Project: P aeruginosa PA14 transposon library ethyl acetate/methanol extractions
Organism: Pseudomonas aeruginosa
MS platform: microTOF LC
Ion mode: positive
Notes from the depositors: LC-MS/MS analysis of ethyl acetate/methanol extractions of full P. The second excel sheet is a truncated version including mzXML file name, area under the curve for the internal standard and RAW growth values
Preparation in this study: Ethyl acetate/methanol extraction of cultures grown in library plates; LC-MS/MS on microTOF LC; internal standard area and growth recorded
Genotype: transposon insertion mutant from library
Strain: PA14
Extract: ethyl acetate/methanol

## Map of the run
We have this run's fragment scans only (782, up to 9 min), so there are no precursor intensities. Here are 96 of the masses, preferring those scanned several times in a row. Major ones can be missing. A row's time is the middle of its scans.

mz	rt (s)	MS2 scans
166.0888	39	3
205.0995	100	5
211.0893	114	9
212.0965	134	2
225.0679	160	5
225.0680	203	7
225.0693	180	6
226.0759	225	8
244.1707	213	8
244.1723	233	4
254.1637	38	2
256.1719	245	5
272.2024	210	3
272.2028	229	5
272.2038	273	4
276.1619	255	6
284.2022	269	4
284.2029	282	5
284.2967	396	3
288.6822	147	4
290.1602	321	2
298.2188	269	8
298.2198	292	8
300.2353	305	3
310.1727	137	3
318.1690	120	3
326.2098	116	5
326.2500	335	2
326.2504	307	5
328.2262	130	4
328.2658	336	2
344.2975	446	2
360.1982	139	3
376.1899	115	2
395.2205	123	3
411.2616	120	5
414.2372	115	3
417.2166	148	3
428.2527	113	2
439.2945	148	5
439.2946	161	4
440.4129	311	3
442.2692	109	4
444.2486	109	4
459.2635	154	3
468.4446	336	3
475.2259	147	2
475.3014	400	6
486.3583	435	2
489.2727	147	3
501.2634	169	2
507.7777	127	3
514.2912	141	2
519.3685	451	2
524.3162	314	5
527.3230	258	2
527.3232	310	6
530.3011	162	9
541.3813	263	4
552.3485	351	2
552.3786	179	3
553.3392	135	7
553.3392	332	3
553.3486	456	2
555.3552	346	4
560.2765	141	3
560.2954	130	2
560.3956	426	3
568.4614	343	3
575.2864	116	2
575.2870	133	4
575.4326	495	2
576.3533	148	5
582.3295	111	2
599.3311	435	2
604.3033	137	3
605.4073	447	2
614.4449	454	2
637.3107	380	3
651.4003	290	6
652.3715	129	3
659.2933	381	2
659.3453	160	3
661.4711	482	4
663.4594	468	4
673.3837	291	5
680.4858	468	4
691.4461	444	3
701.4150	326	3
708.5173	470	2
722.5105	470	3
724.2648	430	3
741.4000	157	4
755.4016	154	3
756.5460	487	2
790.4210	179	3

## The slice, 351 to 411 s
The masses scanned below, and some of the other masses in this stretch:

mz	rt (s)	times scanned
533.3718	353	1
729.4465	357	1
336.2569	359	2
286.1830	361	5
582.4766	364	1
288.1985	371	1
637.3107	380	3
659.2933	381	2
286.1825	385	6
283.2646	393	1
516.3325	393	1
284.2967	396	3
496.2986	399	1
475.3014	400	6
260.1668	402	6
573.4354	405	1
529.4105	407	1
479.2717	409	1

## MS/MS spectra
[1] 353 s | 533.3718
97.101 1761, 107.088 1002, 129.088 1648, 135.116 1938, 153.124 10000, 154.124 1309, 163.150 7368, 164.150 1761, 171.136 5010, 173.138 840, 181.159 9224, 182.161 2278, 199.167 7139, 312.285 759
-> Composition C28H53O9+; not identified further.
Peak formulas, by exact mass:
m/z 97.101 C7H13+
m/z 135.116 C10H15+
m/z 163.150 C12H19+
m/z 171.136 C10H19O2+
m/z 181.159 C12H21O+
m/z 199.167 C12H23O2+

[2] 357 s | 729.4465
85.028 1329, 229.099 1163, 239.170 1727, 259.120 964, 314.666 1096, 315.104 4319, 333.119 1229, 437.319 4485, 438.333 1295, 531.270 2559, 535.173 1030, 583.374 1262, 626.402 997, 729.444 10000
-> Likely formula C36H66O13 ([M+Na]+, ion C36H66NaO13+). This scan alone may not settle the call.
Possible structures for C36H66O13 [M+Na]+ (probability):
0.14 CCCCCCCCCCCC(CC(=O)OC(CCCCCCC)CC(=O)O)OC1OC(C)C(O)C(O)C1OC1OC(C)C(O)C(O)C1O (in silico)
0.86 something else
Peak formulas, by exact mass:
m/z 85.028 C4H5O2+
m/z 259.120 C12H19O6+
m/z 437.319 C24H46NaO5+
m/z 583.374 C28H55O12+
m/z 729.444 precursor

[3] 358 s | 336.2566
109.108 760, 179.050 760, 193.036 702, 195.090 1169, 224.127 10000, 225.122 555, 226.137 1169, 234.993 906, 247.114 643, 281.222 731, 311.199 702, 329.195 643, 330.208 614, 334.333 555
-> Tentative composition C20H34NO3+.
Peak formulas, by exact mass:
m/z 224.127 C12H18NO3+

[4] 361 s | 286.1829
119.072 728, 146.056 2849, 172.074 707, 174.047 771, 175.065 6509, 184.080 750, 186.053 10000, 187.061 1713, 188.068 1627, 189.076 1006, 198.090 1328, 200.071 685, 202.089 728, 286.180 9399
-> Likely formula C18H23NO2 ([M+H]+, ion C18H24NO2+). Some main peaks are unassigned, so the spectrum may be mixed.

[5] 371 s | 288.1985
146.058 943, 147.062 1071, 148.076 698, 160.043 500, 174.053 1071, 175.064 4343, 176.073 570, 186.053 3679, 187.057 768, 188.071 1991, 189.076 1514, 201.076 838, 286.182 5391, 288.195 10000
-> Probably not a sample metabolite as such: calcium adduct ion, CaC17H30N+.

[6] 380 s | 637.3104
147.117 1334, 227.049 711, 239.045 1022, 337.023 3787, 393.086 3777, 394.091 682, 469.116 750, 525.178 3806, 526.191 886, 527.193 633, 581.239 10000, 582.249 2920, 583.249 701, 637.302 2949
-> Tentative composition C33H51O8P2+.
Possible structures for C33H50O8P2 [M+H]+ (probability):
0.47 CC(C)(C)c1ccc(OP2(=O)OCC3(CO2)COP(=O)(Oc2ccc(C(C)(C)C)cc2C(C)(C)C)OC3)c(C(C)(C)C)c1
0.53 something else
Peak formulas, by exact mass:
m/z 147.117 C11H15+
m/z 393.086 C15H23O8P2+
m/z 469.116 C21H27O8P2+
m/z 525.178 C25H35O8P2+
m/z 527.193 C25H37O8P2+
m/z 581.239 C29H43O8P2+
m/z 637.302 precursor

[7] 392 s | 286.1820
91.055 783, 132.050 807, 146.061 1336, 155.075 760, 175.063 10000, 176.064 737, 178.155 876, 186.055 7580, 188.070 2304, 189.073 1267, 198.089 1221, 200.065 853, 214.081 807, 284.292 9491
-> Likely formula C18H23NO2 ([M+H]+, ion C18H24NO2+).
Possible structures for C18H23NO2 [M+H]+ (probability):
0.12 1-hydroxy-2-(non-1-en-1-yl)quinolin-4-one, CCCCCCCC=Cc1cc(=O)c2ccccc2n1O
0.88 something else
Peak formulas, by exact mass:
m/z 91.055 C7H7+
m/z 146.061 C9H8NO+
m/z 186.055 C11H8NO2+
m/z 188.070 C11H10NO2+
m/z 198.089 C13H12NO+

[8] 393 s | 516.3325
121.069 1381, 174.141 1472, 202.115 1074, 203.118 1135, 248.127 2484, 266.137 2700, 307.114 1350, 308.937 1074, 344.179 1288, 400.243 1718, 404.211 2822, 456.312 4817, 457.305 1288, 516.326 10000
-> Likely formula C28H47NO6 ([M+Na]+, ion C28H47NNaO6+). This scan alone may not settle the call.
Peak formulas, by exact mass:
m/z 307.114 C14H20NaO6+
m/z 400.243 C22H35NNaO4+
m/z 516.326 precursor

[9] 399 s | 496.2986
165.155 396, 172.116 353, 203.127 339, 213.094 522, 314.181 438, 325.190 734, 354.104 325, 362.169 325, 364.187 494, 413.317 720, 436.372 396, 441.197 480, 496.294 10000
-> Tentative composition C28H44NNaO3P+. Another ion of the same compound would help confirm this.

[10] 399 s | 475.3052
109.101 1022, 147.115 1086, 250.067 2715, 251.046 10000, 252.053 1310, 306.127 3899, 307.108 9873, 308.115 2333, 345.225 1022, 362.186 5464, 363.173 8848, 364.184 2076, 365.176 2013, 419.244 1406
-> Tentatively bis(2,4-ditert-butylphenyl) hydrogen phosphate, CC(C)(C)c1ccc(OP(=O)(O)Oc2ccc(C(C)(C)C)cc2C(C)(C)C)c(C(C)(C)C)c1 (C28H43O4P, [M+H]+).
Possible structures for C28H43O4P [M+H]+ (probability):
0.66 bis(2,4-ditert-butylphenyl) hydrogen phosphate, CC(C)(C)c1ccc(OP(=O)(O)Oc2ccc(C(C)(C)C)cc2C(C)(C)C)c(C(C)(C)C)c1
0.34 something else
Peak formulas, by exact mass:
m/z 109.101 C8H13+
m/z 147.115 C11H15+
m/z 251.046 C12H12O4P+
m/z 307.108 C16H20O4P+
m/z 345.225 C25H29O+
m/z 363.173 C20H28O4P+

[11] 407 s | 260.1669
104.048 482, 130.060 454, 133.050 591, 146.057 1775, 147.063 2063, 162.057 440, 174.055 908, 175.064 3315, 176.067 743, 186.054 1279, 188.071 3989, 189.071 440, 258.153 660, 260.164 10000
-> Tentatively 2-heptyl-3-hydroxy-4(1H)-Quinolone, CCCCCCCc1nc2ccccc2c(O)c1O (C16H21NO2, [M+H]+).
Possible structures for C16H21NO2 [M+H]+ (probability):
0.60 2-heptyl-3-hydroxy-4(1H)-Quinolone, CCCCCCCc1nc2ccccc2c(O)c1O
0.40 something else
Peak formulas, by exact mass:
m/z 104.048 C7H6N+
m/z 174.055 C10H8NO2+
m/z 188.071 C11H10NO2+
m/z 260.164 precursor

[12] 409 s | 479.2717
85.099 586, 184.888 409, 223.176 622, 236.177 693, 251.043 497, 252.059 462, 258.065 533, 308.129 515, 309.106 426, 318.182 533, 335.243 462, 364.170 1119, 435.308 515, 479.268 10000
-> Tentative composition C28H41NaO3P+. Another ion of the same compound would help confirm this.

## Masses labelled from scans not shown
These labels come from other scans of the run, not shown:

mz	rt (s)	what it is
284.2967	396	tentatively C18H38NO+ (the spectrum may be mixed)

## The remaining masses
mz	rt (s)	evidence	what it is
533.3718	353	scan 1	C28H53O9+
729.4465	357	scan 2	probably C36H66O13 [M+Na]+
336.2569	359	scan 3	tentatively C20H34NO3+
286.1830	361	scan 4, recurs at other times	probably C18H23NO2 [M+H]+ (the spectrum may be mixed) (perhaps background, or a peak's tail)
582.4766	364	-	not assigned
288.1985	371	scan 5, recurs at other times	probably a calcium adduct ion (perhaps background, or a peak's tail)
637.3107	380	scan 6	tentatively C33H51O8P2+
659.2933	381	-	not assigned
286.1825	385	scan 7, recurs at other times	probably C18H23NO2 [M+H]+ (perhaps background, or a peak's tail)
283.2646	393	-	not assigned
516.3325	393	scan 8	probably C28H47NO6 [M+Na]+
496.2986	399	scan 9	tentatively C28H44NNaO3P+
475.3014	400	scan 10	tentatively bis(2,4-ditert-butylphenyl) hydrogen phosphate, C28H43O4P [M+H]+, usually a lab contaminant
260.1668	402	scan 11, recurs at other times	tentatively 2-heptyl-3-hydroxy-4(1H)-Quinolone, C16H21NO2 [M+H]+ (perhaps background, or a peak's tail)
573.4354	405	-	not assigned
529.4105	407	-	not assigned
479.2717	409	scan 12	tentatively C28H41NaO3P+